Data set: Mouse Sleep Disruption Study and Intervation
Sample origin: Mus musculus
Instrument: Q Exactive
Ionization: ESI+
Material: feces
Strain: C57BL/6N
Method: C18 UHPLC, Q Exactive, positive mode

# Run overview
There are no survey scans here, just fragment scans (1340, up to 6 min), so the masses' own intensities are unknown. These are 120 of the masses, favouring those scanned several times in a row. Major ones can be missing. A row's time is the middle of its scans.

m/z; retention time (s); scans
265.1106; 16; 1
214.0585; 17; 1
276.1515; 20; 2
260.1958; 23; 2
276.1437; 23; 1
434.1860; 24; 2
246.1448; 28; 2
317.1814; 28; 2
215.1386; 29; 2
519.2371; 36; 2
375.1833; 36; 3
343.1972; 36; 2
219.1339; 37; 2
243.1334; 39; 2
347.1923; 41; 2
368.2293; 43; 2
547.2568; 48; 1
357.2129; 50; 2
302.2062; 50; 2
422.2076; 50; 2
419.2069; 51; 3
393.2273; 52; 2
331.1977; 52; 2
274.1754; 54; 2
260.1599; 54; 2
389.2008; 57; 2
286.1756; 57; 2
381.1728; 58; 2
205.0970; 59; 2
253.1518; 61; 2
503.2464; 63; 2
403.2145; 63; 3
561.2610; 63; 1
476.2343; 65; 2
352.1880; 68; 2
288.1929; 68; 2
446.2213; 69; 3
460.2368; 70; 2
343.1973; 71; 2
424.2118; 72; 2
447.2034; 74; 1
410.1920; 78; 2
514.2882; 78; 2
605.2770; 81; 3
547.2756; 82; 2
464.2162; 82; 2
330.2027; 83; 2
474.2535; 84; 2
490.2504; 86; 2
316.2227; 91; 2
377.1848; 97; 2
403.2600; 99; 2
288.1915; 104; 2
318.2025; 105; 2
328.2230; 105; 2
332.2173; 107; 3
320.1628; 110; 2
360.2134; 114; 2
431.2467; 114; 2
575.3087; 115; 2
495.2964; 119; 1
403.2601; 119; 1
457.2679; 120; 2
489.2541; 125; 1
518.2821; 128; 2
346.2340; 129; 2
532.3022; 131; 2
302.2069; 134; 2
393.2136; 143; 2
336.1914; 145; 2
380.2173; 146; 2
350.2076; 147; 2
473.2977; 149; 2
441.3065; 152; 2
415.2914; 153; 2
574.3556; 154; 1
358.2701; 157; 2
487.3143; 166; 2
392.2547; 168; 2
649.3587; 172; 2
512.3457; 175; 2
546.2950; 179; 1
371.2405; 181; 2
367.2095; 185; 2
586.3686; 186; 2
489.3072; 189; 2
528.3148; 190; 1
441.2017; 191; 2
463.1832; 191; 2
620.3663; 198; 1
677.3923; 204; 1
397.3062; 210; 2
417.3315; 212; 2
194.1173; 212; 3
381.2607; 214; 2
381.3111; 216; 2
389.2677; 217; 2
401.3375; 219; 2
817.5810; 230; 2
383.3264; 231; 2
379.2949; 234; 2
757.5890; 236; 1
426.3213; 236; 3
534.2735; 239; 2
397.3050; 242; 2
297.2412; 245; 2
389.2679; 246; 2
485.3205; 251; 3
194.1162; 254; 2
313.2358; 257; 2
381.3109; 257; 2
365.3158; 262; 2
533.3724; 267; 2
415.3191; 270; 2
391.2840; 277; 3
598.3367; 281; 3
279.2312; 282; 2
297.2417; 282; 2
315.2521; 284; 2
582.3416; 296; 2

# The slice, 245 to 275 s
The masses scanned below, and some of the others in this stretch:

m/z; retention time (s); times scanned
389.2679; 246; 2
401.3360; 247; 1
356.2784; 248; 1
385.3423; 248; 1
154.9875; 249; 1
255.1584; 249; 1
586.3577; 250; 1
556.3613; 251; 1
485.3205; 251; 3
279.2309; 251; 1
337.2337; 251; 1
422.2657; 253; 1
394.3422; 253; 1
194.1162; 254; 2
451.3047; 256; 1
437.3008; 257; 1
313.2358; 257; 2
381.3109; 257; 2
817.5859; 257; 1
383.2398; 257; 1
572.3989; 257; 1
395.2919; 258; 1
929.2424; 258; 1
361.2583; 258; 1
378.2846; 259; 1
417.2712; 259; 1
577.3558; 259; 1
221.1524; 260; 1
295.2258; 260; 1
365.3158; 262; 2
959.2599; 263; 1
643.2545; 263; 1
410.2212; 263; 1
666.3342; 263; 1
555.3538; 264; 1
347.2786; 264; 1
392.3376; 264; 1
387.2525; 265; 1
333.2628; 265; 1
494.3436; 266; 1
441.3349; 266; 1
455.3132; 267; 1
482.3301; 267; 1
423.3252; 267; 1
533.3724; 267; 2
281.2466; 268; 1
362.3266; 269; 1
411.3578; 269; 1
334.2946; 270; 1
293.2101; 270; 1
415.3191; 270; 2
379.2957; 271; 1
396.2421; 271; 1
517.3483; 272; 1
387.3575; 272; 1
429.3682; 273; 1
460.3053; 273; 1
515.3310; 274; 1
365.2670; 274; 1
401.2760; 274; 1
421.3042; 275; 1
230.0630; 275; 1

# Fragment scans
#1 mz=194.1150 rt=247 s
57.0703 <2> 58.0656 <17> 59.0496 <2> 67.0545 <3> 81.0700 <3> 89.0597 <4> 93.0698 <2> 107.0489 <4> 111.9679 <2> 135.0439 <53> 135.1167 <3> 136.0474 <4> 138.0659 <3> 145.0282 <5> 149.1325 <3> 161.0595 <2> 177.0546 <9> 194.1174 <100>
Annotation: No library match. No formula scored well. Fragments with one fitting formula: 138.0659 C6H8N3O+, 89.0597 C4H9O2+, 81.0700 C6H9+, 67.0545 C5H7+, 58.0656 C3H8N+.

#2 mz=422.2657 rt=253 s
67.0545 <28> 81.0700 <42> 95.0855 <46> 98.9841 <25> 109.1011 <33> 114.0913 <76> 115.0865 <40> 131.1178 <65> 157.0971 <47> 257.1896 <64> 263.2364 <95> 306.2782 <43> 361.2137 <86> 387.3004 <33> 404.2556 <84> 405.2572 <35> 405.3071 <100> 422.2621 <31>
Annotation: Tentative composition C22H41KNO4+. Another ion of the same compound would help confirm this.
Fragment ions: 422.2621: C22H41KNO4+ precursor; 404.2556: C22H39KNO3+ (loss of H2O); 361.2137: C20H34KO3+ (loss of C2H7NO); 306.2782: C20H36NO+ (loss of C2H5KO3); 263.2364: C18H31O+ (loss of C4H10KNO3); 114.0913: C6H12NO+; 109.1011: C8H13+; 98.9841: C2H4KO2+; 95.0855: C7H11+; 81.0700: C6H9+; 67.0545: C5H7+

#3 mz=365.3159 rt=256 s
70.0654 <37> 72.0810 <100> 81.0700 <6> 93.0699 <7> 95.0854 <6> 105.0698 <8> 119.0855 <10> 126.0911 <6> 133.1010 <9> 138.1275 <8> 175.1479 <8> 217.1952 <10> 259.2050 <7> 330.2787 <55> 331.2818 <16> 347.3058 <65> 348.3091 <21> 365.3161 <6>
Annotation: Tentative composition C22H41N2O2+.
Fragment ions: 365.3161: C22H41N2O2+ precursor; 347.3058: C22H39N2O+ (loss of H2O); 330.2787: C22H36NO+ (loss of H2O + NH3); 217.1952: C16H25+ (loss of C6H16N2O2); 175.1479: C13H19+ (loss of C9H22N2O2); 138.1275: C9H16N+; 133.1010: C10H13+; 126.0911: C7H12NO+; 119.0855: C9H11+; 105.0698: C8H9+; 95.0854: C7H11+; 93.0699: C7H9+; 81.0700: C6H9+; 72.0810: C4H10N+; 70.0654: C4H8N+

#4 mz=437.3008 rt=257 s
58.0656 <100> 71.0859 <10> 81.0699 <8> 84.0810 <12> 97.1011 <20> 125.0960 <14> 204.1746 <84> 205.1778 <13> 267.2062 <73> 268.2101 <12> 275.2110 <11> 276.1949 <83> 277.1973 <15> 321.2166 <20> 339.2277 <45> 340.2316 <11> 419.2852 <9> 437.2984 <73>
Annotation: Tentative composition C24H41N2O5+.
Fragment ions: 437.2984: C24H41N2O5+ precursor; 339.2277: C18H31N2O4+ (loss of C6H10O); 321.2166: C18H29N2O3+ (loss of C6H12O2); 276.1949: C17H26NO2+ (loss of C7H15NO3); 275.2110: C17H27N2O+ (loss of C7H14O4); 267.2062: C15H27N2O2+ (loss of C9H14O3); 204.1746: C14H22N+; 125.0960: C8H13O+; 97.1011: C7H13+; 84.0810: C5H10N+; 81.0699: C6H9+; 71.0859: C5H11+; 58.0656: C3H8N+

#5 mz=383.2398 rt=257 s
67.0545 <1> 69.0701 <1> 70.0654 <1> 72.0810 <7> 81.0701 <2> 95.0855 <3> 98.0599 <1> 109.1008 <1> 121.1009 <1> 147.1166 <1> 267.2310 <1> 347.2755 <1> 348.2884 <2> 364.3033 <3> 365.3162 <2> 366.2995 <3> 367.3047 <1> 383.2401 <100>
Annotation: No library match. No formula scored well. Fragments with one fitting formula: 147.1166 C11H15+, 121.1009 C9H13+, 109.1008 C8H13+, 95.0855 C7H11+, 81.0701 C6H9+, 72.0810 C4H10N+, 70.0654 C4H8N+, 69.0701 C5H9+, 67.0545 C5H7+.

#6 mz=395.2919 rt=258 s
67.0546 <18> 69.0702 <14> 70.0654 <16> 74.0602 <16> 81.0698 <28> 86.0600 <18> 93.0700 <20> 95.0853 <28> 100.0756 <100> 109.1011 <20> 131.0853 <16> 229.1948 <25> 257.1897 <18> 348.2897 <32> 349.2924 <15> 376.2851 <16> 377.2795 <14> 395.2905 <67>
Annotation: Tentative composition C22H39N2O4+. A better scan would help confirm this.
Fragment ions: 395.2905: C22H39N2O4+ precursor; 377.2795: C22H37N2O3+ (loss of H2O); 229.1948: C17H25+ (loss of C5H14N2O4); 131.0853: C10H11+; 109.1011: C8H13+; 100.0756: C5H10NO+; 95.0853: C7H11+; 93.0700: C7H9+; 86.0600: C4H8NO+; 81.0698: C6H9+; 74.0602: C3H8NO+; 70.0654: C4H8N+; 69.0702: C5H9+; 67.0546: C5H7+

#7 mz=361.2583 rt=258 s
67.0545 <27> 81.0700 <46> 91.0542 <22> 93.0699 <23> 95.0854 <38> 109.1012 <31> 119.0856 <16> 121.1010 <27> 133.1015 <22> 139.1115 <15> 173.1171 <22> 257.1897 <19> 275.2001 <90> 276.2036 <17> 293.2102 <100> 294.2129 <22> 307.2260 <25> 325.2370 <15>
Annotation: Tentatively the lipid FA 18:1;O4 methyl ester (C19H36O6, [M+H]+).
Fragment ions: 325.2370: C19H33O4+ (loss of 2 H2O); 307.2260: C19H31O3+ (loss of 3 H2O); 293.2102: C18H29O3+; 275.2001: C18H27O2+; 257.1897: C18H25O+; 173.1171: C9H17O3+ (loss of C10H20O3); 139.1115: C9H15O+; 133.1015: C10H13+; 121.1010: C9H13+; 119.0856: C9H11+; 109.1012: C8H13+; 95.0854: C7H11+; 93.0699: C7H9+; 91.0542: C7H7+; 81.0700: C6H9+; 67.0545: C5H7+

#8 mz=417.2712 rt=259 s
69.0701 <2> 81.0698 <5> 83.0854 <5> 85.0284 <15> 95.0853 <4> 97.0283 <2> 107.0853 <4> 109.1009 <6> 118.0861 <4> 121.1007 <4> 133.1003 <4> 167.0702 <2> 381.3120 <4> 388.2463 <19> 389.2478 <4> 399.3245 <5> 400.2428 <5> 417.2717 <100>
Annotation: Tentative composition C22H38N2NaO4+. Another ion of the same compound would help confirm this.
Fragment ions: 417.2717: C22H38N2NaO4+ precursor; 388.2463: C21H35NNaO4+ (loss of CH3N); 167.0702: C9H11O3+; 133.1003: C10H13+; 121.1007: C9H13+; 118.0861: C5H12NO2+; 109.1009: C8H13+; 107.0853: C8H11+; 97.0283: C5H5O2+; 95.0853: C7H11+; 85.0284: C4H5O2+; 83.0854: C6H11+; 81.0698: C6H9+; 69.0701: C5H9+

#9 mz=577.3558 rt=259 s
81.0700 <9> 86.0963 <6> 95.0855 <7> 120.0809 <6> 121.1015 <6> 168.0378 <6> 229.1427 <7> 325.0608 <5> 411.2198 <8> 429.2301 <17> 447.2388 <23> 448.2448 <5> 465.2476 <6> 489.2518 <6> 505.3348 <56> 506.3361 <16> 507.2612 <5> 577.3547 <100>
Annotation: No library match. No formula scored well. Fragments with one fitting formula: 121.1015 C9H13+, 95.0855 C7H11+, 86.0963 C5H12N+, 81.0700 C6H9+.

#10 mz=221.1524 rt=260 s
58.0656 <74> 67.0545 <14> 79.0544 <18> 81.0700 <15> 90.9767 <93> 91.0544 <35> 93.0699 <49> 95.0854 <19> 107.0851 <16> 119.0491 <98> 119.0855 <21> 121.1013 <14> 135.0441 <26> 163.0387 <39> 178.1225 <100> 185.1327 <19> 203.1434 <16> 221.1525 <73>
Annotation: The ion is C14H21O2+.
Fragment ions: 221.1525: C14H21O2+ precursor; 203.1434: C14H19O+ (loss of H2O); 185.1327: C14H17+ (loss of 2 H2O); 135.0441: C8H7O2+ (loss of C6H14); 121.1013: C9H13+ (loss of C5H8O2); 119.0855: C9H11+ (loss of C5H10O2); 119.0491: C8H7O+ (loss of C6H14O); 107.0851: C8H11+ (loss of C6H10O2); 95.0854: C7H11+ (loss of C7H10O2); 93.0699: C7H9+ (loss of C7H12O2); 91.0544: C7H7+ (loss of C7H14O2); 81.0700: C6H9+ (loss of C8H12O2); 79.0544: C6H7+ (loss of C8H14O2); 67.0545: C5H7+ (loss of C9H14O2)

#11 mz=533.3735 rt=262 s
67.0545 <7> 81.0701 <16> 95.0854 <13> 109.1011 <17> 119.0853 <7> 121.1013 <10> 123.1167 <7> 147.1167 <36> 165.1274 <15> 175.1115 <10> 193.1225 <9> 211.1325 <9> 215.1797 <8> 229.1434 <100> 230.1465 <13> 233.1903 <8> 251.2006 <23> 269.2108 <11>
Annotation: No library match. No formula scored well. Fragments with one fitting formula: 165.1274 C11H17O+, 147.1167 C11H15+, 123.1167 C9H15+, 121.1013 C9H13+, 119.0853 C9H11+, 109.1011 C8H13+, 95.0854 C7H11+, 81.0701 C6H9+, 67.0545 C5H7+.

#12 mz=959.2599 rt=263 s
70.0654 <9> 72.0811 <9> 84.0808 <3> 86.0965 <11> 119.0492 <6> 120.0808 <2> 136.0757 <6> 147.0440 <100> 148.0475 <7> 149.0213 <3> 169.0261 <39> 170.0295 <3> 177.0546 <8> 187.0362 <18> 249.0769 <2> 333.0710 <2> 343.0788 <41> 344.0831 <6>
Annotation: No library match. No formula scored well. Fragments with one fitting formula: 86.0965 C5H12N+, 72.0811 C4H10N+, 70.0654 C4H8N+.

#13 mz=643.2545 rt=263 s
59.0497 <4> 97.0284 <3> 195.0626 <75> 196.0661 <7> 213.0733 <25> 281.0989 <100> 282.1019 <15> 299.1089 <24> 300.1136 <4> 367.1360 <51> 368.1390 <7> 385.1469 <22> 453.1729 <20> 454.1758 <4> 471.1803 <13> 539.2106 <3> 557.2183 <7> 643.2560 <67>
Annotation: [M+Na]+ of C28H44O15, probably CC(O)CC(=O)OC(C)CC(=O)OC(C)CC(=O)OC(C)CC(=O)OC(C)CC(=O)OC(C)CC(=O)OC(C)CC(=O)O.
Fragment ions: 643.2560: C28H44NaO15+ precursor; 557.2183: C24H38NaO13+ (loss of C4H6O2); 385.1469: C16H26NaO9+; 367.1360: C16H24NaO8+; 299.1089: C12H20NaO7+; 281.0989: C12H18NaO6+; 213.0733: C8H14NaO5+; 195.0626: C8H12NaO4+; 59.0497: C3H7O+
Candidates for C28H44O15 [M+Na]+, with the chance of each: CC(O)CC(=O)OC(C)CC(=O)OC(C)CC(=O)OC(C)CC(=O)OC(C)CC(=O)OC(C)CC(=O)OC(C)CC(=O)O, p=0.80; something else, p=0.20

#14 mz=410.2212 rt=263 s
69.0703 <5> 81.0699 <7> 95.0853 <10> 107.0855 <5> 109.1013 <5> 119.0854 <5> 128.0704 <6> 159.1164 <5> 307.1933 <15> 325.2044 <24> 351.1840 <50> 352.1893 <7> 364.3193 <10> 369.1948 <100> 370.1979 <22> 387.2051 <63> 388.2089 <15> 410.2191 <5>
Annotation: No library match. No formula scored well. Fragments with one fitting formula: 159.1164 C12H15+, 109.1013 C8H13+, 107.0855 C8H11+, 95.0853 C7H11+, 81.0699 C6H9+.

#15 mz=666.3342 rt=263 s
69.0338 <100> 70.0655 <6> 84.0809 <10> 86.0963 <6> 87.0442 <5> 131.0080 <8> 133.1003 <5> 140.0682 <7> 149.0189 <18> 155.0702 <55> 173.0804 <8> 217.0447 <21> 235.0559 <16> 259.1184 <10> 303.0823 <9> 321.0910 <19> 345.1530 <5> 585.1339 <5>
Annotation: Tentative composition C30H52NO15+. This spectrum alone may not be enough to confirm it.
Fragment ions: 345.1530: C16H25O8+; 321.0910: C23H13O2+; 259.1184: C12H19O6+; 173.0804: C8H13O4+; 155.0702: C8H11O3+; 133.1003: C10H13+; 87.0442: C4H7O2+; 69.0338: C4H5O+

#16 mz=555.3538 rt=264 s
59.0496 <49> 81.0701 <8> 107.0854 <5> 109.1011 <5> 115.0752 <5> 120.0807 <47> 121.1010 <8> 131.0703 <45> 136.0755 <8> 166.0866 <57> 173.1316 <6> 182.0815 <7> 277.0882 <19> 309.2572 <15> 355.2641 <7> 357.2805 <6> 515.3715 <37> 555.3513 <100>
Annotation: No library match. No formula scored well. Fragments with one fitting formula: 173.1316 C13H17+, 131.0703 C6H11O3+, 121.1010 C9H13+, 109.1011 C8H13+, 107.0854 C8H11+, 81.0701 C6H9+, 59.0496 C3H7O+.

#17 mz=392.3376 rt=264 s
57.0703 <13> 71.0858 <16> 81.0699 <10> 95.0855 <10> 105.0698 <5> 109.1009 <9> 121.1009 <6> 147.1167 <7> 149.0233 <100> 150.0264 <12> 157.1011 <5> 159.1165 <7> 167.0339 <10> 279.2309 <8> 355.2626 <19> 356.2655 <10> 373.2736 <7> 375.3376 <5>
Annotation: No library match. No formula scored well. Fragments with one fitting formula: 159.1165 C12H15+, 157.1011 C12H13+, 147.1167 C11H15+, 121.1009 C9H13+, 109.1009 C8H13+, 105.0698 C8H9+, 95.0855 C7H11+, 81.0699 C6H9+, 71.0858 C5H11+, 57.0703 C4H9+.

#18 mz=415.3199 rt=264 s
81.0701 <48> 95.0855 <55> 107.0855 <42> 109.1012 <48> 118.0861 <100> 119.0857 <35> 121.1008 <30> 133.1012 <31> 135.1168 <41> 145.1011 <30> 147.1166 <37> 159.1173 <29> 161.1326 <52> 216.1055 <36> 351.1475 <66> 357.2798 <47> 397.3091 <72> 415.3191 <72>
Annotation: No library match. No formula scored well. Losses from the precursor: H2O to 397.3091. Fragments with one fitting formula: 161.1326 C12H17+, 159.1173 C12H15+, 147.1166 C11H15+, 145.1011 C11H13+, 135.1168 C10H15+, 133.1012 C10H13+, 121.1008 C9H13+, 119.0857 C9H11+, 118.0861 C5H12NO2+, 109.1012 C8H13+, 107.0855 C8H11+, 95.0855 C7H11+, 81.0701 C6H9+.

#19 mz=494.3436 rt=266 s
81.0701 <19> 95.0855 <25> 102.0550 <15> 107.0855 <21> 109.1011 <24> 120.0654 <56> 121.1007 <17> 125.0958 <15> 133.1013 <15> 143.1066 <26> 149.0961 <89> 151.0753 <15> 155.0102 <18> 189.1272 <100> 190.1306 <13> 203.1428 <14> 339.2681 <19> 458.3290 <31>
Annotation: [M+H]+ of C28H47NO6; probably Thr-UDCA, CC(O)C(NC(=O)CCC(C)C1CCC2C3C(O)CC4CC(O)CCC4(C)C3CCC12C)C(=O)O or a near isomer.
Fragment ions: 203.1428: C14H19O+; 189.1272: C13H17O+; 151.0753: C9H11O2+; 149.0961: C10H13O+; 143.1066: C8H15O2+; 133.1013: C10H13+; 125.0958: C8H13O+; 121.1007: C9H13+; 109.1011: C8H13+; 107.0855: C8H11+; 102.0550: C4H8NO2+; 95.0855: C7H11+; 81.0701: C6H9+

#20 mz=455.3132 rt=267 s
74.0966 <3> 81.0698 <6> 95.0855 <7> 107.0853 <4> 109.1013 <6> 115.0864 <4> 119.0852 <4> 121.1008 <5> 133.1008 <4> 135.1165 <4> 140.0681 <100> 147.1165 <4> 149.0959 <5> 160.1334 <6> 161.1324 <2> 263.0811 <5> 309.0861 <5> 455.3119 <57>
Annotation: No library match. No formula scored well. Fragments with one fitting formula: 160.1334 C8H18NO2+, 109.1013 C8H13+, 95.0855 C7H11+, 81.0698 C6H9+.

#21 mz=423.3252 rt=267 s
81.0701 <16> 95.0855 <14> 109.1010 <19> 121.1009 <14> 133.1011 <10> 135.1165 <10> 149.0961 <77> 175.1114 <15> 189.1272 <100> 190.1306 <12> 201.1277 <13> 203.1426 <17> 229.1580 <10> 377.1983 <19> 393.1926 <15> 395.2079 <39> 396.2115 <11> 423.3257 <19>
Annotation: Tentative composition C29H43O2+.
Fragment ions: 423.3257: C29H43O2+ precursor; 229.1580: C16H21O+ (loss of C13H22O); 203.1426: C14H19O+; 201.1277: C14H17O+; 189.1272: C13H17O+; 175.1114: C12H15O+; 149.0961: C10H13O+; 135.1165: C10H15+; 133.1011: C10H13+; 121.1009: C9H13+; 109.1010: C8H13+; 95.0855: C7H11+; 81.0701: C6H9+

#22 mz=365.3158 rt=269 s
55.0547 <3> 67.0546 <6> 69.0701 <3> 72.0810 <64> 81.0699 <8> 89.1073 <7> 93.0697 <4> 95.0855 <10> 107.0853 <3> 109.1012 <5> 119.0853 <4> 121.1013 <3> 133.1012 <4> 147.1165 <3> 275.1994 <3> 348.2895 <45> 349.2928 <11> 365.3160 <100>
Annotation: Tentatively the lipid FA 18:3;O amide of putrescine (C22H40N2O2, [M+H]+).
Fragment ions: 365.3160: C22H41N2O2+ precursor; 348.2895: C22H38NO2+ (loss of NH3); 147.1165: C11H15+; 133.1012: C10H13+; 121.1013: C9H13+; 119.0853: C9H11+; 109.1012: C8H13+; 107.0853: C8H11+; 95.0855: C7H11+; 93.0697: C7H9+; 89.1073: C4H13N2+; 81.0699: C6H9+; 72.0810: C4H10N+; 69.0701: C5H9+; 67.0546: C5H7+; 55.0547: C4H7+

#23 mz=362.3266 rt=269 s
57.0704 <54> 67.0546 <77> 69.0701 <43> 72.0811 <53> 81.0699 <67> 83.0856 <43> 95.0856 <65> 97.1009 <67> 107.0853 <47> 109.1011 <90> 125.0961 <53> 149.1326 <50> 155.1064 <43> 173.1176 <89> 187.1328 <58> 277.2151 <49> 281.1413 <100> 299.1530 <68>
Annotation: Tentative composition C20H44NO4+. A better scan would help confirm this.
Fragment ions: 187.1328: C10H19O3+; 173.1176: C9H17O3+; 155.1064: C9H15O2+; 149.1326: C11H17+; 125.0961: C8H13O+; 109.1011: C8H13+; 107.0853: C8H11+; 97.1009: C7H13+; 95.0856: C7H11+; 83.0856: C6H11+; 81.0699: C6H9+; 69.0701: C5H9+; 67.0546: C5H7+; 57.0704: C4H9+

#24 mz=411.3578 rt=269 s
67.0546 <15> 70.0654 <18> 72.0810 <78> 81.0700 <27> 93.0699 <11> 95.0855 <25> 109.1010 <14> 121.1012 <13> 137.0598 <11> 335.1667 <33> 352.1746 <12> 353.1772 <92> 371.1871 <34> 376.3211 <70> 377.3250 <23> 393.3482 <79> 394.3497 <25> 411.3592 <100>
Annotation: Tentative composition C24H47N2O3+.
Fragment ions: 411.3592: C24H47N2O3+ precursor; 393.3482: C24H45N2O2+ (loss of H2O); 376.3211: C24H42NO2+ (loss of H2O + NH3); 137.0598: C8H9O2+; 121.1012: C9H13+; 109.1010: C8H13+; 95.0855: C7H11+; 93.0699: C7H9+; 81.0700: C6H9+; 72.0810: C4H10N+; 70.0654: C4H8N+; 67.0546: C5H7+

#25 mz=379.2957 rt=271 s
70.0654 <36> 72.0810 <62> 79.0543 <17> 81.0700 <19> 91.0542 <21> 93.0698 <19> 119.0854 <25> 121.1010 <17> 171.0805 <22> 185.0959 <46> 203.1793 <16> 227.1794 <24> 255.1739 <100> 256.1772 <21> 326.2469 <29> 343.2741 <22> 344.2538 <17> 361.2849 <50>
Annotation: C22H39N2O3+; most likely C22H38N2O3 as [M+H]+. No structure assigned.
Fragment ions: 361.2849: C22H37N2O2+ (loss of H2O); 343.2741: C22H35N2O+ (loss of 2 H2O); 326.2469: C22H32NO+ (loss of 2 H2O + NH3); 203.1793: C15H23+ (loss of C7H16N2O3); 185.0959: C13H13O+; 171.0805: C12H11O+; 121.1010: C9H13+; 119.0854: C9H11+; 93.0698: C7H9+; 91.0542: C7H7+; 81.0700: C6H9+; 79.0543: C6H7+; 72.0810: C4H10N+; 70.0654: C4H8N+

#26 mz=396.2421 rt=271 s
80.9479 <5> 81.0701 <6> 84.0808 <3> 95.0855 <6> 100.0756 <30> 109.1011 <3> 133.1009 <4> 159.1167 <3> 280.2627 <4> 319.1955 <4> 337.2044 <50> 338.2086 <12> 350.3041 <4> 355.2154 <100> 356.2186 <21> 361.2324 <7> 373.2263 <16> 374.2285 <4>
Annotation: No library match. No formula scored well. Fragments with one fitting formula: 95.0855 C7H11+, 81.0701 C6H9+.

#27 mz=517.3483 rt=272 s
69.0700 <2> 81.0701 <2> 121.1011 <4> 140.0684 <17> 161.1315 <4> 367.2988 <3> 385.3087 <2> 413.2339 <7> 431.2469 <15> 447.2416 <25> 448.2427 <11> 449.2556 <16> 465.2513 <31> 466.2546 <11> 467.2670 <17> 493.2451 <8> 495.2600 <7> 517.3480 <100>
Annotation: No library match. No formula scored well. Fragments with one fitting formula: 121.1011 C9H13+, 81.0701 C6H9+, 69.0700 C5H9+.

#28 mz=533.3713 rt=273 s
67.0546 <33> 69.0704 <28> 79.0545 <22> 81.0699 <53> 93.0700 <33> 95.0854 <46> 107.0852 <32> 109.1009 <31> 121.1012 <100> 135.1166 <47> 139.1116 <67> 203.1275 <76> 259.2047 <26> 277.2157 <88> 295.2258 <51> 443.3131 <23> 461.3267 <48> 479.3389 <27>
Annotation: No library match. Formula candidates: C27H54N2O6P+ 0.46. Losses from the precursor: 3 H2O to 479.3389. Fragments with one fitting formula: 135.1166 C10H15+, 121.1012 C9H13+, 109.1009 C8H13+, 107.0852 C8H11+, 95.0854 C7H11+, 93.0700 C7H9+, 81.0699 C6H9+, 79.0545 C6H7+, 69.0704 C5H9+, 67.0546 C5H7+.

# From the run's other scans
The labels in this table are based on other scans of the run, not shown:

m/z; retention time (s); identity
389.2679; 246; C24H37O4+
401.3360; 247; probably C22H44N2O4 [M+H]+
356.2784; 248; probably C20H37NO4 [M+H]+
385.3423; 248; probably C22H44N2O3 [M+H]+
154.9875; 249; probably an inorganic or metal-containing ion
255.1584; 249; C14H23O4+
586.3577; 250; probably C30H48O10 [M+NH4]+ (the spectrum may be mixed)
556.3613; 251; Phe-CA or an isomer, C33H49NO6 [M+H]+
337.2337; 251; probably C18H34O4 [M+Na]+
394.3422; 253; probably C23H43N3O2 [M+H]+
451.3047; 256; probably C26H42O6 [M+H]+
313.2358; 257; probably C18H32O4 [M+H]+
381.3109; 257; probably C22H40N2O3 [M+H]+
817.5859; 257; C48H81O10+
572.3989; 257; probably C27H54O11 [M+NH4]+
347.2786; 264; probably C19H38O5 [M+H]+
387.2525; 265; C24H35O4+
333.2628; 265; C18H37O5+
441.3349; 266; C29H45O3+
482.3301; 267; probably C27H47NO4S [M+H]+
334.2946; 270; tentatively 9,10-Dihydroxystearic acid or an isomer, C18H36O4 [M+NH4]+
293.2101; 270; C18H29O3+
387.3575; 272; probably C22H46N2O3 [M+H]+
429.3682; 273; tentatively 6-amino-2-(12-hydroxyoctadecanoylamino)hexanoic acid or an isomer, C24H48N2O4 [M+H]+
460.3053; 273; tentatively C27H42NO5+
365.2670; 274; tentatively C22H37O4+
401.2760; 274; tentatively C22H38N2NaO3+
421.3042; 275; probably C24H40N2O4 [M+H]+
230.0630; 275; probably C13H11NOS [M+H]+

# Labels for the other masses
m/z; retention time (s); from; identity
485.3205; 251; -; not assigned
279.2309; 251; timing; probably [M+H-2H2O]+ of the molecule that gives 337.2337 (C18H34O4)
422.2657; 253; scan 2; tentatively C22H41KNO4+
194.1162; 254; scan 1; not assigned
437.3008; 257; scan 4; tentatively C24H41N2O5+
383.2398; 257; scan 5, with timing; probably [M+Na]+ of the molecule that gives 361.2583 (tentatively FA 18:1;O4 methyl ester)
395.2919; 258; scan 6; tentatively C22H39N2O4+
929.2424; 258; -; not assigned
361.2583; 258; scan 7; tentatively FA 18:1;O4 methyl ester, C19H36O6 [M+H]+
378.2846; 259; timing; probably [M+NH4]+ of the molecule that gives 361.2583 (tentatively FA 18:1;O4 methyl ester)
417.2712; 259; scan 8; tentatively C22H38N2NaO4+
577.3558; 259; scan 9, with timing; probably [M+Na]+ of the molecule that gives 572.3989 (C27H54O11)
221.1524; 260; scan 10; C14H21O2+
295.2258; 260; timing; probably [M+H-H2O]+ of the molecule that gives 313.2358 (C18H32O4)
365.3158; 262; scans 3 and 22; tentatively FA 18:3;O amide of putrescine, C22H40N2O2 [M+H]+
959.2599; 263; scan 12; not assigned
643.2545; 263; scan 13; likely CC(O)CC(=O)OC(C)CC(=O)OC(C)CC(=O)OC(C)CC(=O)OC(C)CC(=O)OC(C)CC(=O)OC(C)CC(=O)O, C28H44O15 [M+Na]+, usually a lab contaminant
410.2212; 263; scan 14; not assigned
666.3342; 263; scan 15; tentatively C30H52NO15+
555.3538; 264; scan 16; not assigned
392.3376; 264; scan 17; not assigned
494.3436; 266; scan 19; likely Thr-UDCA or an isomer, C28H47NO6 [M+H]+
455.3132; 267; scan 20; not assigned
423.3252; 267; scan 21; tentatively C29H43O2+
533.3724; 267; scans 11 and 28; not assigned
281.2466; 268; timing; probably [M+H-2H2O]+ of the molecule that gives 334.2946 (tentatively 9,10-Dihydroxystearic acid or an isomer)
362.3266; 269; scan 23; tentatively C20H44NO4+
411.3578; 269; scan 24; tentatively C24H47N2O3+
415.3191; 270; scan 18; not assigned
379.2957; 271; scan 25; probably C22H38N2O3 [M+H]+
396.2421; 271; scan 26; not assigned
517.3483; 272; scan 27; not assigned
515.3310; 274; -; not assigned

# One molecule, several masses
- At 251 s, 2 masses probably come from one molecule, C18H34O4: 337.2337 [M+Na]+ and 279.2309 [M+H-2H2O]+.
- At 257 s, 2 masses probably come from one molecule, C18H32O4: 313.2358 [M+H]+ and 295.2258 [M+H-H2O]+.
- At 257 s, 2 masses probably come from one molecule, C27H54O11: 572.3989 [M+NH4]+ and 577.3558 [M+Na]+.
- At 258 s, 3 masses probably come from one molecule, tentatively FA 18:1;O4 methyl ester (C19H36O6): 361.2583 [M+H]+, 383.2398 [M+Na]+ and 378.2846 [M+NH4]+.
- At 270 s, 2 masses probably come from one molecule, tentatively 9,10-Dihydroxystearic acid or an isomer (C18H36O4): 334.2946 [M+NH4]+ and 281.2466 [M+H-2H2O]+.